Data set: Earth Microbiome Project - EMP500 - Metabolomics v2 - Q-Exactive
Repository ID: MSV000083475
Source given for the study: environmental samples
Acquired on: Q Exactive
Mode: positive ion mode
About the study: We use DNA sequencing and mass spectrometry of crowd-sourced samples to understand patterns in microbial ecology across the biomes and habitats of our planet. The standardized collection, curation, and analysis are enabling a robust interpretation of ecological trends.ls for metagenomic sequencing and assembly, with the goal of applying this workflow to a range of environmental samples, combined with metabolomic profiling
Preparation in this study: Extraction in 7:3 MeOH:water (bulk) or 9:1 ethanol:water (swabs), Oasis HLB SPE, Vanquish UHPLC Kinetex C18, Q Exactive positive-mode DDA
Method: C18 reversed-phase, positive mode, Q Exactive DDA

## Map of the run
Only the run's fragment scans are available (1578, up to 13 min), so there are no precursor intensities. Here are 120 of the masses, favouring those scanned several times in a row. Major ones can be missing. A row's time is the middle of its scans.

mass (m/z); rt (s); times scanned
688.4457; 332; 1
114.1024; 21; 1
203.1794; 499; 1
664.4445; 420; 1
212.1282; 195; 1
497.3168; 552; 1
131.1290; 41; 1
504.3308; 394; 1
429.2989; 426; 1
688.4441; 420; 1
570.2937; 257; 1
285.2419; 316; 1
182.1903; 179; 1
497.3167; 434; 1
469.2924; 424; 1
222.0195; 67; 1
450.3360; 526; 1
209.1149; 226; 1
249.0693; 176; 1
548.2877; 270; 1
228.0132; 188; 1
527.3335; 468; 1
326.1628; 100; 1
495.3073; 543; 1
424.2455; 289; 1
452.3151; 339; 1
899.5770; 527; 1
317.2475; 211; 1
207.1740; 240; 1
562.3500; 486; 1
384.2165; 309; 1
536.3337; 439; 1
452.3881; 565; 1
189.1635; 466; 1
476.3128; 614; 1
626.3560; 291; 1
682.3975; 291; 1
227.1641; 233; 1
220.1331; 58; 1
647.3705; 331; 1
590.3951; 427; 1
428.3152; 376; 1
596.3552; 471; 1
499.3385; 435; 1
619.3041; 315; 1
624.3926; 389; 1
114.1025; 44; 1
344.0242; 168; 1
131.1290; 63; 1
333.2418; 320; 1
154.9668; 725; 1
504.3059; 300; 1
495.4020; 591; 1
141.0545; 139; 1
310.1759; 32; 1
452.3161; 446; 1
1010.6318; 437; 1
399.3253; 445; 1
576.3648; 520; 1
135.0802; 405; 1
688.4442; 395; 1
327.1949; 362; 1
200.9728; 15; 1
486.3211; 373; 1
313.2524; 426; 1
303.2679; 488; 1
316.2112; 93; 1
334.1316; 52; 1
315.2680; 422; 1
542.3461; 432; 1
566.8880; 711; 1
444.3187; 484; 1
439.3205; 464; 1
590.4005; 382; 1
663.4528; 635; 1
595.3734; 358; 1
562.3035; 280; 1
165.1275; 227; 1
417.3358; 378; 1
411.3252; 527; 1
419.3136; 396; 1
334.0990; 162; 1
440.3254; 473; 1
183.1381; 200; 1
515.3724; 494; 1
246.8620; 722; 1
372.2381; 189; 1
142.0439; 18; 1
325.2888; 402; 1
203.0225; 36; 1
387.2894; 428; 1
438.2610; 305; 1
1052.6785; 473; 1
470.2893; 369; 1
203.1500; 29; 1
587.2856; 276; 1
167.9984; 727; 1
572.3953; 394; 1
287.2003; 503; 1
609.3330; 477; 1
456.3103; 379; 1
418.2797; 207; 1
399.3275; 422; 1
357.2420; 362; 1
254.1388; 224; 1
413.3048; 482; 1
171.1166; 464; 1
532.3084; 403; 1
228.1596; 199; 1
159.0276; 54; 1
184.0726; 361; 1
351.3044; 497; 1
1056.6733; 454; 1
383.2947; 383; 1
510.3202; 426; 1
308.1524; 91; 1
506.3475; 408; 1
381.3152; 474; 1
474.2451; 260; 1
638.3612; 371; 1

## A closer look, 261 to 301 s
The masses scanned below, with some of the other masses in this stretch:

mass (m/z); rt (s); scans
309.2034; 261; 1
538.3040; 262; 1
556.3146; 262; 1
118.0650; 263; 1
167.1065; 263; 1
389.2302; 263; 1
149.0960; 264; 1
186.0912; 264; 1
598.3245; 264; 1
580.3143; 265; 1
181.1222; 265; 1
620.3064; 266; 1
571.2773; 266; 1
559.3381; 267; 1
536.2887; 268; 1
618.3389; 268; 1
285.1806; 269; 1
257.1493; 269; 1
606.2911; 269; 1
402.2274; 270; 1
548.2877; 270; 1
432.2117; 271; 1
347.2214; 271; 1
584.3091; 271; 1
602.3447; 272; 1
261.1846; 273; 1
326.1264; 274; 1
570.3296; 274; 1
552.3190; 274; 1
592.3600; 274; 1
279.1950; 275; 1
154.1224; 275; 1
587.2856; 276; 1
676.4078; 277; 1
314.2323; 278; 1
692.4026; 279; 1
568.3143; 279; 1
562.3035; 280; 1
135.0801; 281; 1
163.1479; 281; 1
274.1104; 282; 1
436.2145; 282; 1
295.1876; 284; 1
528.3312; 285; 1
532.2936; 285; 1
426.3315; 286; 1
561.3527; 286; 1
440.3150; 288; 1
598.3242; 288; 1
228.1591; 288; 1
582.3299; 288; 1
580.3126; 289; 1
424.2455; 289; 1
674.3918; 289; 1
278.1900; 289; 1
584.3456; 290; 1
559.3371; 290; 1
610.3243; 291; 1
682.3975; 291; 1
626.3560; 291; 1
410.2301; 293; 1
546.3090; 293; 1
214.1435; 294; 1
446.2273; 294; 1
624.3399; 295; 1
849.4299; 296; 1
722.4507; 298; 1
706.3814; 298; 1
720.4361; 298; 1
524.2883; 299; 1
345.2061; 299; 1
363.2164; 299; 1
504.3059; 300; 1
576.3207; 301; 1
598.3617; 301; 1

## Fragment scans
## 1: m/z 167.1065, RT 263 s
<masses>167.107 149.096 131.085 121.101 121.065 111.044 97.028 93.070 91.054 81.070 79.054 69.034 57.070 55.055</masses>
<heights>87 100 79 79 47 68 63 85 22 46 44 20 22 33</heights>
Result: Composition C10H15O2+; not identified further. Confidence 0.99.
Peaks: 167.107 C10H15O2+ (precursor) | 149.096 C10H13O+ loss of H2O | 131.085 C10H11+ loss of 2 H2O | 121.065 C8H9O+ loss of C2H6O | 111.044 C6H7O2+ loss of C4H8 | 97.028 C5H5O2+ loss of C5H10 | 93.070 C7H9+ loss of C3H6O2 | 91.054 C7H7+ loss of C3H8O2 | 81.070 C6H9+ loss of C4H6O2 | 79.054 C6H7+ loss of C4H8O2 | 69.034 C4H5O+ loss of C6H10O | 57.070 C4H9+ | 55.055 C4H7+

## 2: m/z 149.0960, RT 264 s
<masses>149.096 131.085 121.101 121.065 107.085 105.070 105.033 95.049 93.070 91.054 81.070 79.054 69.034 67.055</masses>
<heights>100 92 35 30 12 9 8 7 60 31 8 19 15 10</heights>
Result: Composition C10H13O+; not identified further. Confidence 1.00.
Peaks: 149.096 C10H13O+ (precursor) | 131.085 C10H11+ loss of H2O | 121.065 C8H9O+ loss of C2H4 | 107.085 C8H11+ loss of C2H2O | 105.070 C8H9+ loss of C2H4O | 105.033 C7H5O+ loss of C3H8 | 95.049 C6H7O+ loss of C4H6 | 93.070 C7H9+ loss of C3H4O | 91.054 C7H7+ loss of C3H6O | 81.070 C6H9+ loss of C4H4O | 79.054 C6H7+ loss of C4H6O | 69.034 C4H5O+ loss of C6H8 | 67.055 C5H7+ loss of C5H6O

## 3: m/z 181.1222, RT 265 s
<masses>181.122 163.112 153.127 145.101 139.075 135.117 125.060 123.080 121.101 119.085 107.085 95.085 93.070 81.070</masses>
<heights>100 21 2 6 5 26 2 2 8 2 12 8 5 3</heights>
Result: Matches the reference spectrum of Dihydroactinidiolide. Formula C11H16O2, ion [M+H]+, structure CC1(C)CCCC2(C)OC(=O)C=C12.
Peaks: 181.122 C11H17O2+ (precursor) | 163.112 C11H15O+ loss of H2O | 153.127 C10H17O+ loss of CO | 145.101 C11H13+ loss of 2 H2O | 139.075 C8H11O2+ loss of C3H6 | 125.060 C7H9O2+ loss of C4H8 | 123.080 C8H11O+ loss of C3H6O | 119.085 C9H11+ loss of C2H6O2 | 107.085 C8H11+ loss of C3H6O2 | 95.085 C7H11+ loss of C4H6O2 | 93.070 C7H9+ loss of C4H8O2 | 81.070 C6H9+

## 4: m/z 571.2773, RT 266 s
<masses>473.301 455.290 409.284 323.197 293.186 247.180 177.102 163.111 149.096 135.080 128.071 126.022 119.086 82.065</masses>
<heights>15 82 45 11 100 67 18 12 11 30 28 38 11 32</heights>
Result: Losses from the precursor: H3PO4 to 473.301. By mass alone: 163.111 C11H15O+, 149.096 C10H13O+, 135.080 C9H11O+, 128.071 C6H10NO2+, 119.086 C9H11+, 82.065 C5H8N+. Tentative formulas, best first: C28H44ClN2O8+, score 0.09.

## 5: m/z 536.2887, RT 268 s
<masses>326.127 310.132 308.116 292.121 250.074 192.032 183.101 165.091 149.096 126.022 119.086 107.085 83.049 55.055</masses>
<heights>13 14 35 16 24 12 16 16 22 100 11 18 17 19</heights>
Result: Best ion formula, uncertain: C25H46NO9S+. Confidence 0.78.
Peaks: 326.127 C12H24NO7S+ | 310.132 C12H24NO6S+ | 308.116 C12H22NO6S+ | 292.121 C12H22NO5S+ | 250.074 C9H16NO5S+ | 192.032 C6H10NO4S+ | 183.101 C10H15O3+ | 165.091 C10H13O2+ | 149.096 C10H13O+ | 126.022 C2H8NO3S+ | 119.086 C9H11+ | 107.085 C8H11+ | 83.049 C5H7O+ | 55.055 C4H7+

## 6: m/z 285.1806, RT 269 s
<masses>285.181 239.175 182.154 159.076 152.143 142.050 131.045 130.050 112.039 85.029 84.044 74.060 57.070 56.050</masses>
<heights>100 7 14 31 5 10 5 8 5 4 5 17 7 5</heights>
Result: Composition C14H25N2O4+; not identified further. Confidence 0.99. Likely class: Carboxylic acids and derivatives.
Peaks: 285.181 C14H25N2O4+ (precursor) | 239.175 C13H23N2O2+ loss of CH2O2 | 182.154 C11H20NO+ | 159.076 C6H11N2O3+ | 152.143 C10H18N+ | 142.050 C6H8NO3+ | 131.045 C4H7N2O3+ | 130.050 C5H8NO3+ | 112.039 C5H6NO2+ | 85.029 C4H5O2+ | 84.044 C4H6NO+ | 74.060 C3H8NO+ | 57.070 C4H9+ | 56.050 C3H6N+

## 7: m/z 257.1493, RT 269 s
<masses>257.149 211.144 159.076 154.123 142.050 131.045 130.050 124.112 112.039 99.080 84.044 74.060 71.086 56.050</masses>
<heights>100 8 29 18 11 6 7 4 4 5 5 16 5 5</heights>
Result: Composition C12H21N2O4+; not identified further. Confidence 0.99.
Peaks: 257.149 C12H21N2O4+ (precursor) | 211.144 C11H19N2O2+ loss of CH2O2 | 159.076 C6H11N2O3+ loss of C6H10O | 154.123 C9H16NO+ | 142.050 C6H8NO3+ | 131.045 C4H7N2O3+ | 130.050 C5H8NO3+ | 124.112 C8H14N+ | 112.039 C5H6NO2+ | 99.080 C6H11O+ | 84.044 C4H6NO+ | 74.060 C3H8NO+ | 71.086 C5H11+ | 56.050 C3H6N+

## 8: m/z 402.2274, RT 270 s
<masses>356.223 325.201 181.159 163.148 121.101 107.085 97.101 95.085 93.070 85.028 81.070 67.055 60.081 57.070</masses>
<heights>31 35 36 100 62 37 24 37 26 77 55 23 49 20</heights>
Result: Best ion formula, uncertain: C23H32NO5+. Confidence 0.82.
Peaks: 356.223 C22H30NO3+ loss of CH2O2 | 325.201 C18H29O5+ loss of C5H3N | 181.159 C12H21O+ | 163.148 C12H19+ | 107.085 C8H11+ | 97.101 C7H13+ | 95.085 C7H11+ | 93.070 C7H9+ | 85.028 C4H5O2+ | 81.070 C6H9+ | 67.055 C5H7+ | 60.081 C3H10N+ | 57.070 C4H9+

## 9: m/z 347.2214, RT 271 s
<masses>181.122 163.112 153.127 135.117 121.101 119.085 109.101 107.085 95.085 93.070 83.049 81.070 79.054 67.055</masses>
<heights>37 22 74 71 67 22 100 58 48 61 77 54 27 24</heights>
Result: Likely formula C21H30O4 ([M+H]+, ion C21H31O4+). Confidence 0.84.
Peaks: 181.122 C11H17O2+ | 163.112 C11H15O+ | 153.127 C10H17O+ | 119.085 C9H11+ | 109.101 C8H13+ | 107.085 C8H11+ | 95.085 C7H11+ | 93.070 C7H9+ | 83.049 C5H7O+ | 81.070 C6H9+ | 79.054 C6H7+ | 67.055 C5H7+

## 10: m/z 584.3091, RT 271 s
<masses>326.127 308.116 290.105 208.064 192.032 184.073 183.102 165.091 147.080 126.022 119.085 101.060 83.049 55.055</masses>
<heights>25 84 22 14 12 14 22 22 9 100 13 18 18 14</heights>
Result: Best ion formula, uncertain: C26H50NO11S+. This ion alone may not settle the call. Confidence 0.63.
Peaks: 326.127 C12H24NO7S+ | 308.116 C12H22NO6S+ | 290.105 C12H20NO5S+ | 208.064 C7H14NO4S+ | 192.032 C6H10NO4S+ | 183.102 C10H15O3+ | 165.091 C10H13O2+ | 147.080 C10H11O+ | 126.022 C2H8NO3S+ | 119.085 C9H11+ | 101.060 C5H9O2+ | 83.049 C5H7O+ | 55.055 C4H7+

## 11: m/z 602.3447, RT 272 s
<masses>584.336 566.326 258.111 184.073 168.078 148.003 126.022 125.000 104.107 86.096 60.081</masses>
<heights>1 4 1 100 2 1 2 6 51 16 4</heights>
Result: Likely the lipid PC 22:4;O (C30H52NO9P, [M+H]+). Confidence 0.76.
Peaks: 566.326 C30H49NO7P+ loss of 2 H2O | 184.073 C5H15NO4P+ | 125.000 C2H6O4P+ | 104.107 C5H14NO+ | 86.096 C5H12N+

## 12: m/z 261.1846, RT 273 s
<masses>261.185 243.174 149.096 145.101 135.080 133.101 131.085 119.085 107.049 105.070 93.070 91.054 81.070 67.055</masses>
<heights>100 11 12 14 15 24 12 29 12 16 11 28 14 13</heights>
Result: Composition C17H25O2+; not identified further. Confidence 0.99.
Peaks: 261.185 C17H25O2+ (precursor) | 243.174 C17H23O+ loss of H2O | 149.096 C10H13O+ | 145.101 C11H13+ | 135.080 C9H11O+ | 131.085 C10H11+ | 119.085 C9H11+ | 107.049 C7H7O+ | 105.070 C8H9+ | 93.070 C7H9+ | 91.054 C7H7+ | 81.070 C6H9+ | 67.055 C5H7+

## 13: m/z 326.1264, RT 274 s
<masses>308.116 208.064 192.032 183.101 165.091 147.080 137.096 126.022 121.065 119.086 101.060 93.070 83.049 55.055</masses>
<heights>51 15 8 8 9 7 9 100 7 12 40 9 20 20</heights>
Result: Composition C12H24NO7S+; not identified further. Confidence 0.93. Likely class: Fatty Acyls.
Peaks: 308.116 C12H22NO6S+ loss of H2O | 208.064 C7H14NO4S+ | 192.032 C6H10NO4S+ | 183.101 C10H15O3+ | 165.091 C10H13O2+ | 147.080 C10H11O+ | 137.096 C9H13O+ | 126.022 C2H8NO3S+ | 121.065 C8H9O+ | 119.086 C9H11+ | 101.060 C5H9O2+ | 93.070 C7H9+ | 83.049 C5H7O+ | 55.055 C4H7+

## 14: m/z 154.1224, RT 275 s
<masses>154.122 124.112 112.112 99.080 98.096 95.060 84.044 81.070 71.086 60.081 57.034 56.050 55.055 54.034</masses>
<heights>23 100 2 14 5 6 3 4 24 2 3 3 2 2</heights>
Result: Best ion formula, uncertain: C9H16NO+. Confidence 0.81.
Peaks: 154.122 C9H16NO+ (precursor) | 124.112 C8H14N+ loss of CH2O | 99.080 C6H11O+ loss of C3H5N | 98.096 C6H12N+ loss of C3H4O | 81.070 C6H9+ loss of C3H7NO | 71.086 C5H11+ loss of C4H5NO

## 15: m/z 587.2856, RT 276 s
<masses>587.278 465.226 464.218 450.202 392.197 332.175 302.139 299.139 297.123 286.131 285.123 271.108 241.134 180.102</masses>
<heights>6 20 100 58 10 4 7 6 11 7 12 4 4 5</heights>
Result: Likely formula C33H38N4O6 ([M+H]+, ion C33H39N4O6+). Confidence 0.96. Likely class: Tetrapyrroles and derivatives.
Peaks: 465.226 C28H33O6+ | 464.218 C26H30N3O5+ | 450.202 C25H28N3O5+ | 392.197 C23H26N3O3+ | 332.175 C21H22N3O+ | 302.139 C17H20NO4+ | 299.139 C17H19N2O3+ | 297.123 C17H17N2O3+ | 285.123 C16H17N2O3+ | 241.134 C15H17N2O+ | 180.102 C10H14NO2+

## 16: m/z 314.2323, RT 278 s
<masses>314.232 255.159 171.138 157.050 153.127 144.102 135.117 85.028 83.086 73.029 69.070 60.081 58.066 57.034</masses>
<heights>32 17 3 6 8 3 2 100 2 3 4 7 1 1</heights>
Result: CAR 10:1, C17H32NO4, [M]+ (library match).
Peaks: 314.232 C17H32NO4+ (precursor) | 255.159 C14H23O4+ loss of C3H9N | 153.127 C10H17O+ | 85.028 C4H5O2+ | 60.081 C3H10N+

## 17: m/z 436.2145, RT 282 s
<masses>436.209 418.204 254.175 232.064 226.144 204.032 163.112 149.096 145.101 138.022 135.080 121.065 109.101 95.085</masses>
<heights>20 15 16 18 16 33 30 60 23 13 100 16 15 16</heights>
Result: Best ion formula, uncertain: C23H34NO5S+. Confidence 0.73.
Peaks: 418.204 C23H32NO4S+ loss of H2O | 254.175 C14H24NO3+ | 232.064 C9H14NO4S+ | 226.144 C12H20NO3+ | 204.032 C7H10NO4S+ | 163.112 C11H15O+ | 149.096 C10H13O+ | 145.101 C11H13+ | 138.022 C3H8NO3S+ | 135.080 C9H11O+ | 121.065 C8H9O+ | 109.101 C8H13+ | 95.085 C7H11+

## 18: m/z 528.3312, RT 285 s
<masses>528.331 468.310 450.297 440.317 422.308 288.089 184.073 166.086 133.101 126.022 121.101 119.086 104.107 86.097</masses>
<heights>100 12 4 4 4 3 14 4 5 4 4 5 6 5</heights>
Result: Losses from the precursor: C2H4O2 to 468.310. By mass alone: 166.086 C9H12NO2+, 119.086 C9H11+, 104.107 C5H14NO+, 86.097 C5H12N+.

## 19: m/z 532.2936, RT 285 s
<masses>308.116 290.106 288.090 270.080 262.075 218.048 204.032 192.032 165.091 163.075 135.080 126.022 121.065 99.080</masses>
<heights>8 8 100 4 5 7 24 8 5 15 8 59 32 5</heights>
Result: Composition C26H46NO8S+; not identified further. Confidence 0.94.
Peaks: 308.116 C12H22NO6S+ | 290.106 C12H20NO5S+ | 288.090 C12H18NO5S+ | 270.080 C12H16NO4S+ | 262.075 C10H16NO5S+ | 218.048 C8H12NO4S+ | 204.032 C7H10NO4S+ | 192.032 C6H10NO4S+ | 165.091 C10H13O2+ | 163.075 C10H11O2+ | 135.080 C9H11O+ | 126.022 C2H8NO3S+ | 121.065 C8H9O+ | 99.080 C6H11O+

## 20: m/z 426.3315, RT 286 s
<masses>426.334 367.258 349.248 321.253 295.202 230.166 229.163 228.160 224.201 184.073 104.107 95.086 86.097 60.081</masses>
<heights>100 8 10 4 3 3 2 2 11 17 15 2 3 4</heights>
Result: Losses from the precursor: C3H9N to 367.258. By mass alone: 104.107 C5H14NO+, 95.086 C7H11+, 86.097 C5H12N+, 60.081 C3H10N+.

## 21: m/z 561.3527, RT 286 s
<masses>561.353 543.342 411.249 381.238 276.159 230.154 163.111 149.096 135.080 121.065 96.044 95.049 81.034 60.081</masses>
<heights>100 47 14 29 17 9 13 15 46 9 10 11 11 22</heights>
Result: Best ion formula, uncertain: C31H49N2O7+. Confidence 0.78.
Peaks: 561.353 C31H49N2O7+ (precursor) | 543.342 C31H47N2O6+ loss of H2O | 411.249 C21H35N2O6+ | 381.238 C20H33N2O5+ | 276.159 C16H22NO3+ | 230.154 C15H20NO+ | 163.111 C11H15O+ | 149.096 C10H13O+ | 135.080 C9H11O+ | 121.065 C8H9O+ | 96.044 C5H6NO+ | 95.049 C6H7O+ | 81.034 C5H5O+ | 60.081 C3H10N+

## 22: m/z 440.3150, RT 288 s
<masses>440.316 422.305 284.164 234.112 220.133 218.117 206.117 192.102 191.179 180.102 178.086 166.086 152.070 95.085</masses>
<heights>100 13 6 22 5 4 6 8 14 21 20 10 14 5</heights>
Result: Composition C28H42NO3+; not identified further. Confidence 0.99.
Peaks: 440.316 C28H42NO3+ (precursor) | 422.305 C28H40NO2+ loss of H2O | 284.164 C18H22NO2+ | 234.112 C13H16NO3+ | 220.133 C13H18NO2+ | 218.117 C13H16NO2+ | 206.117 C12H16NO2+ | 192.102 C11H14NO2+ | 191.179 C14H23+ | 180.102 C10H14NO2+ | 178.086 C10H12NO2+ | 166.086 C9H12NO2+ | 152.070 C8H10NO2+ | 95.085 C7H11+

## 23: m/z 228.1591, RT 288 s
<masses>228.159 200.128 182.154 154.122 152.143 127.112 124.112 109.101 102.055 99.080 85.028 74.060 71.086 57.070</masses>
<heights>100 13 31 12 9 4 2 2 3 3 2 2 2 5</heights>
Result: Composition C12H22NO3+; not identified further. Confidence 1.00. Likely class: Carboxylic acids and derivatives.
Peaks: 228.159 C12H22NO3+ (precursor) | 200.128 C10H18NO3+ loss of C2H4 | 182.154 C11H20NO+ loss of CH2O2 | 154.122 C9H16NO+ loss of C3H6O2 | 152.143 C10H18N+ loss of C2H4O3 | 127.112 C8H15O+ | 124.112 C8H14N+ | 109.101 C8H13+ | 102.055 C4H8NO2+ | 99.080 C6H11O+ | 85.028 C4H5O2+ | 74.060 C3H8NO+ | 71.086 C5H11+ | 57.070 C4H9+

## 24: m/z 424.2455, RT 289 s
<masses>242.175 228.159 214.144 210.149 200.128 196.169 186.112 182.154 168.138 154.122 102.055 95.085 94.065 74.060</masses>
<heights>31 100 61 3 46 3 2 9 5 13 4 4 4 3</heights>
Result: Composition C24H35NNaO4+; not identified further. This ion alone may not settle the call. Confidence 0.93.
Peaks: 242.175 C13H24NO3+ | 228.159 C12H22NO3+ | 214.144 C11H20NO3+ | 200.128 C10H18NO3+ | 182.154 C11H20NO+ | 168.138 C10H18NO+ | 154.122 C9H16NO+ | 102.055 C4H8NO2+

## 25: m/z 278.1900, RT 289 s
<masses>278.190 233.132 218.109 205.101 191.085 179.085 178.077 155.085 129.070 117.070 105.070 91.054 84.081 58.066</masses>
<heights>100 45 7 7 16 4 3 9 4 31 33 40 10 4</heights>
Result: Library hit: Amitriptyline; C20H23N; [M+H]+; CN(C)CCC=C1c2ccccc2CCc2ccccc21. Class: Benzenoids / Dibenzocycloheptenes.
Peaks: 278.190 C20H24N+ (precursor) | 233.132 C18H17+ loss of C2H7N | 218.109 C17H14+• | 205.101 C16H13+ (piece *C=C1c2ccccc2CCc2ccccc21) | 191.085 C15H11+ loss of C5H13N | 179.085 C14H11+ loss of C6H13N | 155.085 C12H11+ | 129.070 C10H9+ | 117.070 C9H9+ | 105.070 C8H9+ | 91.054 C7H7+ benzyl/tropylium | 84.081 C5H10N+ | 58.066 C3H8N+ dimethyliminium

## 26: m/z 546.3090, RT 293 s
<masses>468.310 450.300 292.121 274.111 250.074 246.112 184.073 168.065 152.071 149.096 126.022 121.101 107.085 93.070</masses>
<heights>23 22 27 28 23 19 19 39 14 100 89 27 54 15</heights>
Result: Composition C27H48NO8S+; not identified further. Confidence 0.98.
Peaks: 292.121 C12H22NO5S+ | 274.111 C12H20NO4S+ | 250.074 C9H16NO5S+ | 246.112 C14H16NO3+ | 168.065 C8H10NO3+ | 152.071 C8H10NO2+ | 149.096 C10H13O+ | 126.022 C2H8NO3S+ | 107.085 C8H11+ | 93.070 C7H9+

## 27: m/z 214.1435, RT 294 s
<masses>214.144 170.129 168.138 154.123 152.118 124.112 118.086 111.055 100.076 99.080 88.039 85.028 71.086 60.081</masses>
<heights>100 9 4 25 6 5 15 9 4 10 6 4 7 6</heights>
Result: Likely formula C11H19NO3 ([M+H]+, ion C11H20NO3+). Confidence 0.73.
Peaks: 214.144 C11H20NO3+ (precursor) | 168.138 C10H18NO+ loss of CH2O2 | 154.123 C9H16NO+ loss of C2H4O2 | 124.112 C8H14N+ loss of C3H6O3 | 118.086 C5H12NO2+ loss of C6H8O | 100.076 C5H10NO+ | 99.080 C6H11O+ | 88.039 C3H6NO2+ | 85.028 C4H5O2+ | 71.086 C5H11+ | 60.081 C3H10N+

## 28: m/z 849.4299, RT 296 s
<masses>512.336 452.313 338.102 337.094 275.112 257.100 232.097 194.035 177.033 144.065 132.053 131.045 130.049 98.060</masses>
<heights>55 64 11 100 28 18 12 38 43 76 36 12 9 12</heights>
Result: By mass alone: 144.065 C6H10NO3+, 98.060 C5H8NO+.

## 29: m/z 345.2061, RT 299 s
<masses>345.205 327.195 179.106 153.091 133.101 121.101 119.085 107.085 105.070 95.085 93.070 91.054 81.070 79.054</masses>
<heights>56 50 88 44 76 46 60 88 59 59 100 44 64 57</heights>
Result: Composition C21H29O4+; not identified further. Confidence 1.00.
Peaks: 345.205 C21H29O4+ (precursor) | 327.195 C21H27O3+ loss of H2O | 179.106 C11H15O2+ | 153.091 C9H13O2+ | 119.085 C9H11+ | 107.085 C8H11+ | 105.070 C8H9+ | 95.085 C7H11+ | 93.070 C7H9+ | 91.054 C7H7+ | 81.070 C6H9+ | 79.054 C6H7+

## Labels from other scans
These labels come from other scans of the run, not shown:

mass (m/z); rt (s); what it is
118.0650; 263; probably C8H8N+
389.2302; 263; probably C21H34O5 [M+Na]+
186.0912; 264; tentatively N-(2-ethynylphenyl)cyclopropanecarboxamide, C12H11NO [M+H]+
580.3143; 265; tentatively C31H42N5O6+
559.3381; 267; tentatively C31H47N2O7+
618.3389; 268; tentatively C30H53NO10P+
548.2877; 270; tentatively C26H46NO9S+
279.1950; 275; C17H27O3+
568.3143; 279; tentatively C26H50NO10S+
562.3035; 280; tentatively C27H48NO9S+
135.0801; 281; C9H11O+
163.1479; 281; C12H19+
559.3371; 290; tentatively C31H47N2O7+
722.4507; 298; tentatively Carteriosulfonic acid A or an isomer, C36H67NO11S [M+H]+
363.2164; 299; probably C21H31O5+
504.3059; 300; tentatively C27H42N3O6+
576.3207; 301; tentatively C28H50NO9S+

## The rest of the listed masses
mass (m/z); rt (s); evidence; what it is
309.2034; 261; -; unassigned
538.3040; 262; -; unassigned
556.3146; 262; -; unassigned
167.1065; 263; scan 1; C10H15O2+
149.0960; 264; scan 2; C10H13O+
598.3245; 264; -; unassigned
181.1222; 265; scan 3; putatively Dihydroactinidiolide, C11H16O2 [M+H]+
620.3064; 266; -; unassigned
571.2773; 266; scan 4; unassigned
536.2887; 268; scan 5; tentatively C25H46NO9S+
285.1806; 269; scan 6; C14H25N2O4+
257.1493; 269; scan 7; C12H21N2O4+
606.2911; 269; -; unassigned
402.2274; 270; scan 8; tentatively C23H32NO5+
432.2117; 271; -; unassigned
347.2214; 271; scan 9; probably C21H30O4 [M+H]+
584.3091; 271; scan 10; tentatively C26H50NO11S+
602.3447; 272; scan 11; likely PC 22:4;O, C30H52NO9P [M+H]+
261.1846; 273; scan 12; C17H25O2+
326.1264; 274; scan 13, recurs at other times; C12H24NO7S+ (perhaps background, or a peak's tail)
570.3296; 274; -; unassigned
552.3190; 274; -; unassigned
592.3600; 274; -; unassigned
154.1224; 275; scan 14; tentatively C9H16NO+
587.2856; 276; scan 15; probably C33H38N4O6 [M+H]+
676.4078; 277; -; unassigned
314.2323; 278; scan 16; putatively CAR 10:1, C17H32NO4 [M]+
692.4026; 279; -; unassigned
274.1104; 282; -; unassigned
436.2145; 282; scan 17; tentatively C23H34NO5S+
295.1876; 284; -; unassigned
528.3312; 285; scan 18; unassigned
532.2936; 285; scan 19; C26H46NO8S+
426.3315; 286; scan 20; unassigned
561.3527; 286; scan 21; tentatively C31H49N2O7+
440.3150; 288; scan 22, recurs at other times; C28H42NO3+ (perhaps background, or a peak's tail)
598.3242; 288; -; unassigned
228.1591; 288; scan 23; C12H22NO3+
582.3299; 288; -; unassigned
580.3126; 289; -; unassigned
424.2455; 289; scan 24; probably C24H35NNaO4+
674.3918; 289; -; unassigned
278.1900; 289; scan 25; putatively Amitriptyline, C20H23N [M+H]+
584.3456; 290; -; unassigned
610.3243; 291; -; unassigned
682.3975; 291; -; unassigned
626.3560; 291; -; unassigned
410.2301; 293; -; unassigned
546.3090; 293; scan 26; C27H48NO8S+
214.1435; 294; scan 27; probably C11H19NO3 [M+H]+
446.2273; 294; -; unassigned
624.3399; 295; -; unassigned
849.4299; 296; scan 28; unassigned
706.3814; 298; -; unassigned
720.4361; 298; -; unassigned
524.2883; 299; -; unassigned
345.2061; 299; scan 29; C21H29O4+
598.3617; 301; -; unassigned